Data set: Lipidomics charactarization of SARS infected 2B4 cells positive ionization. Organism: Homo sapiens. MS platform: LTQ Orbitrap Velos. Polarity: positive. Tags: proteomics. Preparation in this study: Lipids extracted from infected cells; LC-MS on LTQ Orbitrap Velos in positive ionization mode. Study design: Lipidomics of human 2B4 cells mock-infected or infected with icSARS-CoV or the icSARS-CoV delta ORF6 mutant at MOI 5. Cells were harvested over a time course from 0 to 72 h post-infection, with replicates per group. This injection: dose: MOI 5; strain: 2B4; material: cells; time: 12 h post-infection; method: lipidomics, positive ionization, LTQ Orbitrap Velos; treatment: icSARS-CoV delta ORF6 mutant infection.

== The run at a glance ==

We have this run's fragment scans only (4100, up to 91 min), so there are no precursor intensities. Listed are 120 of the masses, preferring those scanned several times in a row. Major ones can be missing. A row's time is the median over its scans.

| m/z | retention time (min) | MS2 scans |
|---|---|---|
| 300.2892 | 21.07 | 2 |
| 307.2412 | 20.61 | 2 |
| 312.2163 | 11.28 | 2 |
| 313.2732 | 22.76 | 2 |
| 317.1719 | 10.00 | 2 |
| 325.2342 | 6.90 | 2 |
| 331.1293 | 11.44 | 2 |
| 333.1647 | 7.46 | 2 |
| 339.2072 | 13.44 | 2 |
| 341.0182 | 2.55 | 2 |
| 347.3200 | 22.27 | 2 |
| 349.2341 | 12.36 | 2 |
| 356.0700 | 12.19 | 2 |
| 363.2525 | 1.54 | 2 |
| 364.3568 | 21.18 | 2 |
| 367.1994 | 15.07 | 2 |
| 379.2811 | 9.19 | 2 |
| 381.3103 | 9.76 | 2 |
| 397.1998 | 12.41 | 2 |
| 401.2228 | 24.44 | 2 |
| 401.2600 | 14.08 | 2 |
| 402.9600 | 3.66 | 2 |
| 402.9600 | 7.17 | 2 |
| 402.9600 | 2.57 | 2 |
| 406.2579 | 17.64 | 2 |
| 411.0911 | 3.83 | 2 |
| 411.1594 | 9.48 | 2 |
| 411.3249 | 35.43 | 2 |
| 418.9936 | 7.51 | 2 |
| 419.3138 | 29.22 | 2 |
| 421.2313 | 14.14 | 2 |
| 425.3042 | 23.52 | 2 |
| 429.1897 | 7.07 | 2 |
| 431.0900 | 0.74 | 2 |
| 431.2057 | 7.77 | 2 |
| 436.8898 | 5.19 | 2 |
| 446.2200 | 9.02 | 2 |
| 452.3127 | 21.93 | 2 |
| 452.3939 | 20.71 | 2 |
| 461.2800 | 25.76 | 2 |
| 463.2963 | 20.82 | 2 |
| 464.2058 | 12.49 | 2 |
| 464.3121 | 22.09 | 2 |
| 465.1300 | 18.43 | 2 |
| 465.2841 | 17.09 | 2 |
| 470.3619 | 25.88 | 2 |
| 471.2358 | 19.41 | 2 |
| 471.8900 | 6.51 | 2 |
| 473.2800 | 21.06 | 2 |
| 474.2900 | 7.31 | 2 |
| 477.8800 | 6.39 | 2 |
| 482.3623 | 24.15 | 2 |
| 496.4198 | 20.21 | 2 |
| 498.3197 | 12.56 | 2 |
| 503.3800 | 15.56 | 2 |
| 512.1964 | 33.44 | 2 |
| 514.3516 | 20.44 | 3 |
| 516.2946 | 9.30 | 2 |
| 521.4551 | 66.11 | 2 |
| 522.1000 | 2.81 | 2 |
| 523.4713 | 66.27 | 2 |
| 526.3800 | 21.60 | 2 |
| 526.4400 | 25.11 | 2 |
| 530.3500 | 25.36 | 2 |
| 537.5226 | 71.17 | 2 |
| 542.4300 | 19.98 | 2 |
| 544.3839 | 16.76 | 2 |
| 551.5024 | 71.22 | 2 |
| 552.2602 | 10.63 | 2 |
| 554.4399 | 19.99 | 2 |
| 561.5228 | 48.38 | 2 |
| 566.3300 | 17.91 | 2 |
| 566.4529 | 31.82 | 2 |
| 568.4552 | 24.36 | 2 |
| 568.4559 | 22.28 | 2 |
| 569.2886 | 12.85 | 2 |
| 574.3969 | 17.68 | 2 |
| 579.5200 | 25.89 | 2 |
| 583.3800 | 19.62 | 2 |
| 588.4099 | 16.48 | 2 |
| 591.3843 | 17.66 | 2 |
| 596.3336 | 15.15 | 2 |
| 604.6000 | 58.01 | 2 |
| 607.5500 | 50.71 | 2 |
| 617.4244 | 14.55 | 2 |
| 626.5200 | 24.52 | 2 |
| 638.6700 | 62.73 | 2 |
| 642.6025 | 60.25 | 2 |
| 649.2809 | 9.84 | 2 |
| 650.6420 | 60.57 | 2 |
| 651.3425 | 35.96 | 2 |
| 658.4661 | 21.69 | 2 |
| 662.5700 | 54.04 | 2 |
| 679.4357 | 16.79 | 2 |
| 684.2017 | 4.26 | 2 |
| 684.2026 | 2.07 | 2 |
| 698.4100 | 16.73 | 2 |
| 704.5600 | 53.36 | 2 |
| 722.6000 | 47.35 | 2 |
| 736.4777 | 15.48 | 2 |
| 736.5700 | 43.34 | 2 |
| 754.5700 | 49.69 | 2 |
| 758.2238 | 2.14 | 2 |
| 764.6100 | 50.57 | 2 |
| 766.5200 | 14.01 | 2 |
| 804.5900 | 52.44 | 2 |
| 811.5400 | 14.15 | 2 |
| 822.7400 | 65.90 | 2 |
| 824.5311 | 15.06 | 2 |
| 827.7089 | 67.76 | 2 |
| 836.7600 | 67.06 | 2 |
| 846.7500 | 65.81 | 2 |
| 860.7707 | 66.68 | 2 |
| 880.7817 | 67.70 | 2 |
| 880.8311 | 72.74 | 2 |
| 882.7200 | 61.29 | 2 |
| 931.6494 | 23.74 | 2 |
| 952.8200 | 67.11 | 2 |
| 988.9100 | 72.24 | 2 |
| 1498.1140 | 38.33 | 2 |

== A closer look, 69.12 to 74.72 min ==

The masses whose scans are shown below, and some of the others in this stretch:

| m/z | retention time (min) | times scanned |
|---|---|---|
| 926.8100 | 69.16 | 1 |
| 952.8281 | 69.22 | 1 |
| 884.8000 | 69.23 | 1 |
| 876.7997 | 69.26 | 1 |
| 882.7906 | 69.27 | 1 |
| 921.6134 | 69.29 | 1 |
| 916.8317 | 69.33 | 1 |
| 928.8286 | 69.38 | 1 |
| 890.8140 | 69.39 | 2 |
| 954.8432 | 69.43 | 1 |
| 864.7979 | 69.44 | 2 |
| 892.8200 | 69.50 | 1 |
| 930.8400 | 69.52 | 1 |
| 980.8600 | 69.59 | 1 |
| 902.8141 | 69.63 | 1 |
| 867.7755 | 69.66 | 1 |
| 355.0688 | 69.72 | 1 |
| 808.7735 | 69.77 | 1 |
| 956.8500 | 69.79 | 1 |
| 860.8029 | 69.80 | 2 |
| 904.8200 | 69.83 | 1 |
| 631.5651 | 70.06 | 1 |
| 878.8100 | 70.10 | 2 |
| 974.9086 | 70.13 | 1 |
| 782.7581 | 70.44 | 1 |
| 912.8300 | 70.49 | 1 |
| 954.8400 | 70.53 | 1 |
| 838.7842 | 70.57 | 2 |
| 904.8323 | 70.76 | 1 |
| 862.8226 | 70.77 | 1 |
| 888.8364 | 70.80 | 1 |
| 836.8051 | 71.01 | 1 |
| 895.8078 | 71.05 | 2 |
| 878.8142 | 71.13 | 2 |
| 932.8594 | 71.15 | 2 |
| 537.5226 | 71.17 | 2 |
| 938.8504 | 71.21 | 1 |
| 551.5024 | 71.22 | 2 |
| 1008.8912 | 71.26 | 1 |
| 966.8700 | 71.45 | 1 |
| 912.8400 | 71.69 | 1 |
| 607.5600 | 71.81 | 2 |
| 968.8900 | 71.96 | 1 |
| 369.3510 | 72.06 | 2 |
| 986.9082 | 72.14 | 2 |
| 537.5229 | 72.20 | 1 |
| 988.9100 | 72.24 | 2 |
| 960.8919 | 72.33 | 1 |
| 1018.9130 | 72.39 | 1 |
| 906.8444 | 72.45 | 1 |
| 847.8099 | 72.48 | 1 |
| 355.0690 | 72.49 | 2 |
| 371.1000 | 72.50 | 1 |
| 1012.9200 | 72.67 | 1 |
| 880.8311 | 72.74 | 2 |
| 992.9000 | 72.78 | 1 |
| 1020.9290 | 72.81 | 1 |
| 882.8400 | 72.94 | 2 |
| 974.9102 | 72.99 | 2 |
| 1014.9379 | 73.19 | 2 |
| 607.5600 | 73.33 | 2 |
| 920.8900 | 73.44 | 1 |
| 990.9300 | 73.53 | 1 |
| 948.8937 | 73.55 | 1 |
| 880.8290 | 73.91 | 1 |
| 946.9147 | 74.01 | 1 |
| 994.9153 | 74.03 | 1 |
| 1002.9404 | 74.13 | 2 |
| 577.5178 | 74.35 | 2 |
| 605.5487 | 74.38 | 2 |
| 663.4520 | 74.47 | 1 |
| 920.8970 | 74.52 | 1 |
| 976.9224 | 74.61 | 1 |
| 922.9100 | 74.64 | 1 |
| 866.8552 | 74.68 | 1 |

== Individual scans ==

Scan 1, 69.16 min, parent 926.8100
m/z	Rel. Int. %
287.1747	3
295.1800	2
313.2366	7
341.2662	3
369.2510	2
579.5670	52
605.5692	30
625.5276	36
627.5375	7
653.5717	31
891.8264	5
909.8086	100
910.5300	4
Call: The ion is C59H108NO6+. This scan alone may not settle the call.

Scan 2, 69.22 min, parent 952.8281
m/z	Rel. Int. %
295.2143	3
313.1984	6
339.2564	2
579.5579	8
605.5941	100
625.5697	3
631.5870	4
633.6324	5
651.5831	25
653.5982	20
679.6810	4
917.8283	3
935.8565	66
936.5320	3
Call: Ion formula probably C61H110NO6+. This scan alone may not settle the call.

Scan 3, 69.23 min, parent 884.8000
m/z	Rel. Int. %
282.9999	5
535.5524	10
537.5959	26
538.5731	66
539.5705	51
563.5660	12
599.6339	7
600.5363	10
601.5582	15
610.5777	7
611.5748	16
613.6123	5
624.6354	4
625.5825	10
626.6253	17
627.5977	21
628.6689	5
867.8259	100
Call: Ion formula probably C57H106NO5+. Another ion of the same compound would help confirm this.

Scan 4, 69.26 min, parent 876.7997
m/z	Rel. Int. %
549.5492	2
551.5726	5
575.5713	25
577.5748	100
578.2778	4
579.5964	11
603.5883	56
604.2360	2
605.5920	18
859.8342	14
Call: The ion is C55H106NO6+. This scan alone may not settle the call.

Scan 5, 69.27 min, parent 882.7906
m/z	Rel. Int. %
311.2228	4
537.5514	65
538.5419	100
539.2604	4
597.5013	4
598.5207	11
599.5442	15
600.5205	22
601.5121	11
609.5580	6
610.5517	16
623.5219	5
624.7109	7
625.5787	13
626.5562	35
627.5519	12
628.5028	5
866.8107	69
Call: Ion formula probably C57H104NO5+. This scan alone may not settle the call.

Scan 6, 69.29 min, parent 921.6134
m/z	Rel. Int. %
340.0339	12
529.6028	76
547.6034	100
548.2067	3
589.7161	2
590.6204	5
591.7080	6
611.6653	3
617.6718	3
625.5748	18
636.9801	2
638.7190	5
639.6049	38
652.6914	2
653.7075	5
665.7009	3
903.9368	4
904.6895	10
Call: Ion formula probably C52H86N2NaO10+.
Peaks: 625.5748 C39H77O5+ | 590.6204 C40H80NO+

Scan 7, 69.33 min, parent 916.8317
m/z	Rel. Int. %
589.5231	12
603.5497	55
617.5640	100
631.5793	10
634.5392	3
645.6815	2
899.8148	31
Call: The ion is C58H110NO6+. This scan alone may not settle the call.

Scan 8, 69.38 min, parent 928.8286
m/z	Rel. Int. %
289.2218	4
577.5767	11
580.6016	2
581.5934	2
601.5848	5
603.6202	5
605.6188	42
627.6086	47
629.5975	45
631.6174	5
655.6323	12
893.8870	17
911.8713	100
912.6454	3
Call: Ion formula probably C59H110NO6+.

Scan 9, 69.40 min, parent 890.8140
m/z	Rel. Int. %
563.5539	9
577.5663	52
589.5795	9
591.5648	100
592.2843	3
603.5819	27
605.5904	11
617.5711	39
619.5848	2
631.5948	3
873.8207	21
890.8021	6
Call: Ion formula probably C56H108NO6+.

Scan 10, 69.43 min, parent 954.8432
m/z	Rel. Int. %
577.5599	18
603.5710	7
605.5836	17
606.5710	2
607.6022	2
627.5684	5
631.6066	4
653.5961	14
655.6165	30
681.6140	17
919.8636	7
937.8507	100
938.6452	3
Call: The ion is C61H112NO6+. This scan alone may not settle the call.

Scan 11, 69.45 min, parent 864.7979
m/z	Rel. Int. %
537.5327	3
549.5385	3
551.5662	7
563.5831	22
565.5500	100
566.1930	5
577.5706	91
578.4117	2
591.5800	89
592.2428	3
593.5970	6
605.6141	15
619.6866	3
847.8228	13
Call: The ion is C54H106NO6+. This scan alone may not settle the call.

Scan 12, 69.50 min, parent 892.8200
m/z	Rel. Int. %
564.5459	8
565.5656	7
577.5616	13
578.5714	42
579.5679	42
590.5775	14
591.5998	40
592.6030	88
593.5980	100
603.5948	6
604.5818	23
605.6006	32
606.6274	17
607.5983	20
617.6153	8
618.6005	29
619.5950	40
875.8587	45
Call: Ion formula probably C56H108NO6+. What was isolated is the M+2 isotope of that ion.

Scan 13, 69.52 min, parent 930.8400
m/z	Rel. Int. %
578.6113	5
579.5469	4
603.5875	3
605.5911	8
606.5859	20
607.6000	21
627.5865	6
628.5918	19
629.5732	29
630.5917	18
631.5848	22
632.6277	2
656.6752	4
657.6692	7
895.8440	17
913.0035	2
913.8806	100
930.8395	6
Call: Ion formula probably C59H110NO6+. What was isolated is the M+2 isotope of that ion.

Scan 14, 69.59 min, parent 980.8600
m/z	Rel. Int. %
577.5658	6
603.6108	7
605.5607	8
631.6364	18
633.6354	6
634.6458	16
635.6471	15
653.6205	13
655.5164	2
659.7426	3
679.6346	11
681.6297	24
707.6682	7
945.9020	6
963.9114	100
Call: Ion formula probably C63H114NO6+. Much of the strong signal is not assigned to this ion.

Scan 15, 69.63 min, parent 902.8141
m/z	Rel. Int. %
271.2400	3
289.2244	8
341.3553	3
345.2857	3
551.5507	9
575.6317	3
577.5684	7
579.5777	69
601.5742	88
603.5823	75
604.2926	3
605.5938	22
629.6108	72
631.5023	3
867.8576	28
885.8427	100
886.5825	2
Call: Ion formula probably C57H108NO6+. This scan alone may not settle the call.

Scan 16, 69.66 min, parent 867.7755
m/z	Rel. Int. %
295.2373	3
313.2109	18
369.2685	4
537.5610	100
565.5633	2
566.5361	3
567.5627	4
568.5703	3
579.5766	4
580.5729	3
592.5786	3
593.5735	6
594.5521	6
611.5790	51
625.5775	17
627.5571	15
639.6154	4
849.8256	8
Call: Ion formula probably C57H103O5+. This scan alone may not settle the call.
Peaks: 625.5775 C39H77O5+ | 537.5610 C36H73O2+

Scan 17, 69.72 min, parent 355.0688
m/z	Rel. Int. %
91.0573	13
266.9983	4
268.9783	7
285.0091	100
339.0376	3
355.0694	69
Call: Likely siloxane background ion.

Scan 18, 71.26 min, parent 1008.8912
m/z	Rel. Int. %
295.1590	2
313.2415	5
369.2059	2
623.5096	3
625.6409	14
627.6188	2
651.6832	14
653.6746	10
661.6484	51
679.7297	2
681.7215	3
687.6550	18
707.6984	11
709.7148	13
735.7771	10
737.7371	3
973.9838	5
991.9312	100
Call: Ion formula probably C65H118NO6+.

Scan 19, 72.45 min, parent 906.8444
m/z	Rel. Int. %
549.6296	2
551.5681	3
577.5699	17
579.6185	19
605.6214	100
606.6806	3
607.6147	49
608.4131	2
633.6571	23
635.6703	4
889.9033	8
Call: C57H112NO6+; most likely C57H108O6 as [M+NH4]+. No structure assigned.
Peaks: 633.6571 C43H85O2+ | 605.6214 C41H81O2+

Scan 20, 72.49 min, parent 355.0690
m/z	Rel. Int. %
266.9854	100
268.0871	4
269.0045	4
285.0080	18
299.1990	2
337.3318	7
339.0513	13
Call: Likely siloxane background ion. This scan alone may not settle the call.

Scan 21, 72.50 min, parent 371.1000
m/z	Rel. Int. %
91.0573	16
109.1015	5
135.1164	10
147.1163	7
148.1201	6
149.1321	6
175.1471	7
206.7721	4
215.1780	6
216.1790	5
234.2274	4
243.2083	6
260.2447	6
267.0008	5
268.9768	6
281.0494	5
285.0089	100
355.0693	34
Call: Likely siloxane background ion.

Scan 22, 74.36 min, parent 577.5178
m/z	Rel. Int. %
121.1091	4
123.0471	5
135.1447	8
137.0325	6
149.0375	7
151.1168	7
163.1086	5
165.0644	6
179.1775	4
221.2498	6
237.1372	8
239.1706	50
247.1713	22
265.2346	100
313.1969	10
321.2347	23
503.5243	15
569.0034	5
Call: The ion is C37H69O4+. This scan alone may not settle the call.

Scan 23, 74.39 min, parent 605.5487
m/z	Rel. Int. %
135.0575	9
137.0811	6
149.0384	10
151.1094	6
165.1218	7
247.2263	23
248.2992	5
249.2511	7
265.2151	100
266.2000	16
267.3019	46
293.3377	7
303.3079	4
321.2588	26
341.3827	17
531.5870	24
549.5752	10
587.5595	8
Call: Ion formula probably C39H73O4+.
Peaks: 321.2588 C24H33+ | 265.2151 C17H29O2+ | 247.2263 C14H31O3+ | 137.0811 C5H13O4+

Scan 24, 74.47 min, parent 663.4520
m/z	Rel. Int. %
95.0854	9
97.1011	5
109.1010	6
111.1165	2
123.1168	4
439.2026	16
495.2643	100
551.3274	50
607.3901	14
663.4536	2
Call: [M+H]+ of C42H63O4P; probably Tris(2,4-di-tert-butylphenyl)phosphate, CC(C)(C)c1ccc(OP(=O)(Oc2ccc(C(C)(C)C)cc2C(C)(C)C)Oc2ccc(C(C)(C)C)cc2C(C)(C)C)c(C(C)(C)C)c1 or a near isomer.
Peaks: 663.4536 C42H64O4P+ (precursor) | 607.3901 C38H56O4P+ (loss of C4H8) | 551.3274 C34H48O4P+ (loss of C8H16) | 495.2643 C30H40O4P+ (loss of C12H24) | 439.2026 C26H32O4P+ | 109.1010 C8H13+ | 97.1011 C7H13+ | 95.0854 C7H11+
Possible structures for C42H63O4P [M+H]+ (probability): Tris(2,4-di-tert-butylphenyl)phosphate, CC(C)(C)c1ccc(OP(=O)(Oc2ccc(C(C)(C)C)cc2C(C)(C)C)Oc2ccc(C(C)(C)C)cc2C(C)(C)C)c(C(C)(C)C)c1 0.43 | tris(3,5-ditert-butylphenyl) phosphate, CC(C)(C)c1cc(OP(=O)(Oc2cc(C(C)(C)C)cc(C(C)(C)C)c2)Oc2cc(C(C)(C)C)cc(C(C)(C)C)c2)cc(C(C)(C)C)c1 0.04 | other 0.53

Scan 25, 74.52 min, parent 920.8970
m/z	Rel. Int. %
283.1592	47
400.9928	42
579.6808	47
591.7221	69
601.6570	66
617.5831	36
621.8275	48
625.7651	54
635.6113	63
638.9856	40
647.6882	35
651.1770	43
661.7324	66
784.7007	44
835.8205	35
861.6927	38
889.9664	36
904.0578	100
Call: Ion formula probably C59H118NO5+. This scan alone may not settle the call.

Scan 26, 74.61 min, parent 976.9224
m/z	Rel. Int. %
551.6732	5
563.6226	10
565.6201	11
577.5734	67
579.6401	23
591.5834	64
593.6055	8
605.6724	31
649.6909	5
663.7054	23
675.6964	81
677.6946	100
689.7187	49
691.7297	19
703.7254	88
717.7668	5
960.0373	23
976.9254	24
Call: Ion formula probably C62H122NO6+.

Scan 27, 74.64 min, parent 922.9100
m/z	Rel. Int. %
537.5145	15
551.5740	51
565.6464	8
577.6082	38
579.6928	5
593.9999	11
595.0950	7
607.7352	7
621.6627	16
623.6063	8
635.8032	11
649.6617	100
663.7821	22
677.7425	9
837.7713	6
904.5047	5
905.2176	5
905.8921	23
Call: Ion formula probably C59H118NO5+. What was isolated is the M+2 isotope of that ion.

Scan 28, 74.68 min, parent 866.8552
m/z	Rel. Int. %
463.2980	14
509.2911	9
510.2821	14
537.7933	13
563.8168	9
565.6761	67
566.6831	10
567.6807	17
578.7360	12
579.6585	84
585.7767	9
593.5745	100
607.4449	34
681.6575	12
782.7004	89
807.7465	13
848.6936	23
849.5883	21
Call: Ion formula probably C55H112NO5+. This scan alone may not settle the call.

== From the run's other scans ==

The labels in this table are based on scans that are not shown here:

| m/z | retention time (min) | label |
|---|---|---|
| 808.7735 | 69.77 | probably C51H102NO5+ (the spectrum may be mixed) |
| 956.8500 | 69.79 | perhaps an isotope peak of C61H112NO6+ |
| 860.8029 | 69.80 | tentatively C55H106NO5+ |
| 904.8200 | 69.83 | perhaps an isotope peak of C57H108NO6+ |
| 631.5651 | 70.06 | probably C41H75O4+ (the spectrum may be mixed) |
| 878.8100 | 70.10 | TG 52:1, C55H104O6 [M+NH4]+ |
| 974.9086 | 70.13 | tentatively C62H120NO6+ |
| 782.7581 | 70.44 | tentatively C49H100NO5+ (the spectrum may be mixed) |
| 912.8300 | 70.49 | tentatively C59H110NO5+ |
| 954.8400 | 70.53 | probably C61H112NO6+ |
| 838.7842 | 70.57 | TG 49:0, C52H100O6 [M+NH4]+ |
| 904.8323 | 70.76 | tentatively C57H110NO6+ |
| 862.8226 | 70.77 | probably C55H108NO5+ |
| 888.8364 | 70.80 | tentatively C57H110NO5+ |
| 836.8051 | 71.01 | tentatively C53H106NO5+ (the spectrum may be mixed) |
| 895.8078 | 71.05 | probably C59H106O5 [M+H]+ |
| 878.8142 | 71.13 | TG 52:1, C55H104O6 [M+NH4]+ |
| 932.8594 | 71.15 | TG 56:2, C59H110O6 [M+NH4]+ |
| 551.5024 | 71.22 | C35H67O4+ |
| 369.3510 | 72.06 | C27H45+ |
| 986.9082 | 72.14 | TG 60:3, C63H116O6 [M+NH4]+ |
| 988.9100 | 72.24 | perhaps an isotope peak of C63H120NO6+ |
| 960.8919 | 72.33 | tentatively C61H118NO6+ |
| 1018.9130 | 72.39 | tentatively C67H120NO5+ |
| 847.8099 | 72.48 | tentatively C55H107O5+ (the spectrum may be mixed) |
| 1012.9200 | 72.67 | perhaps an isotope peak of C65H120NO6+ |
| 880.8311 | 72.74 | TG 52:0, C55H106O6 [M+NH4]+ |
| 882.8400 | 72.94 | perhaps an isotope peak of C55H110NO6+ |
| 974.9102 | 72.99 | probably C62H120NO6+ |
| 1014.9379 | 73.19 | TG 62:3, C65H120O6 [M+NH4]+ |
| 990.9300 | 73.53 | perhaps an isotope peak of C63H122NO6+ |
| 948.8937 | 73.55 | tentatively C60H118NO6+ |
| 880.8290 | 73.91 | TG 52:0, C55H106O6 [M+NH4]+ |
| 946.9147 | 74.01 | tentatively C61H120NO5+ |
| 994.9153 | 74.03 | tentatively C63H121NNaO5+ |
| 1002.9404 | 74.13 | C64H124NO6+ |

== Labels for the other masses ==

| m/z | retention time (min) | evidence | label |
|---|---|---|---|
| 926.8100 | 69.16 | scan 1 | probably C59H108NO6+ |
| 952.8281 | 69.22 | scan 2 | tentatively C61H110NO6+ |
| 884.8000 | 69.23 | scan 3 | tentatively C57H106NO5+ |
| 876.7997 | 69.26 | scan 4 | probably C55H106NO6+ |
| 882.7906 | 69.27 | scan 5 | tentatively C57H104NO5+ |
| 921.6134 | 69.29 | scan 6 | tentatively C52H86N2NaO10+ |
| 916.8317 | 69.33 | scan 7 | probably C58H110NO6+ |
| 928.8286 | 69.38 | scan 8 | tentatively C59H110NO6+ |
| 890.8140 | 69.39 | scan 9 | tentatively C56H108NO6+ |
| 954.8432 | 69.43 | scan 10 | probably C61H112NO6+ |
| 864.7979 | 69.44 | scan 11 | probably C54H106NO6+ |
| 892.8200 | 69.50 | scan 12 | perhaps an isotope peak of C56H108NO6+ |
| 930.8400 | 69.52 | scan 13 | perhaps an isotope peak of C59H110NO6+ |
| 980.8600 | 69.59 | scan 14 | tentatively C63H114NO6+ (the spectrum may be mixed) |
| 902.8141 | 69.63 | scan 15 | tentatively C57H108NO6+ |
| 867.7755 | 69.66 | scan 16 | tentatively C57H103O5+ |
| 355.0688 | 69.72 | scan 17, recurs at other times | probably a siloxane background ion (perhaps background, or a peak's tail) |
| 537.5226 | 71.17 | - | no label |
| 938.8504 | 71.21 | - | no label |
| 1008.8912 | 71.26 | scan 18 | tentatively C65H118NO6+ |
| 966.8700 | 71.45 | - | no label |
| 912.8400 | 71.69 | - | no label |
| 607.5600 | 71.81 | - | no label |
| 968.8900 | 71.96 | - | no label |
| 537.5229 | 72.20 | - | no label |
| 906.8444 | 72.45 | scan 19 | probably C57H108O6 [M+NH4]+ |
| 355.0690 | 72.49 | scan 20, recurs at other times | probably a siloxane background ion (perhaps background, or a peak's tail) |
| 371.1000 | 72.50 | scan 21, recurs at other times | probably a siloxane background ion (perhaps background, or a peak's tail) |
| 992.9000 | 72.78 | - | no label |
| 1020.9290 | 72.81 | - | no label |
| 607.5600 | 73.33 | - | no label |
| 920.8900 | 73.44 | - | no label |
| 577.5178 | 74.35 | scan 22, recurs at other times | probably C37H69O4+ (perhaps background, or a peak's tail) |
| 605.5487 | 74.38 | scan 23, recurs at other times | tentatively C39H73O4+ (perhaps background, or a peak's tail) |
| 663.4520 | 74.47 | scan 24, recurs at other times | likely Tris(2,4-di-tert-butylphenyl)phosphate or an isomer, C42H63O4P [M+H]+, usually a lab contaminant (perhaps background, or a peak's tail) |
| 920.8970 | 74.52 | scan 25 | tentatively C59H118NO5+ |
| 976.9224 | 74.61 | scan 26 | tentatively C62H122NO6+ |
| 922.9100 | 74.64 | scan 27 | perhaps an isotope peak of C59H118NO5+ |
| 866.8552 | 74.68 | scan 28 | tentatively C55H112NO5+ |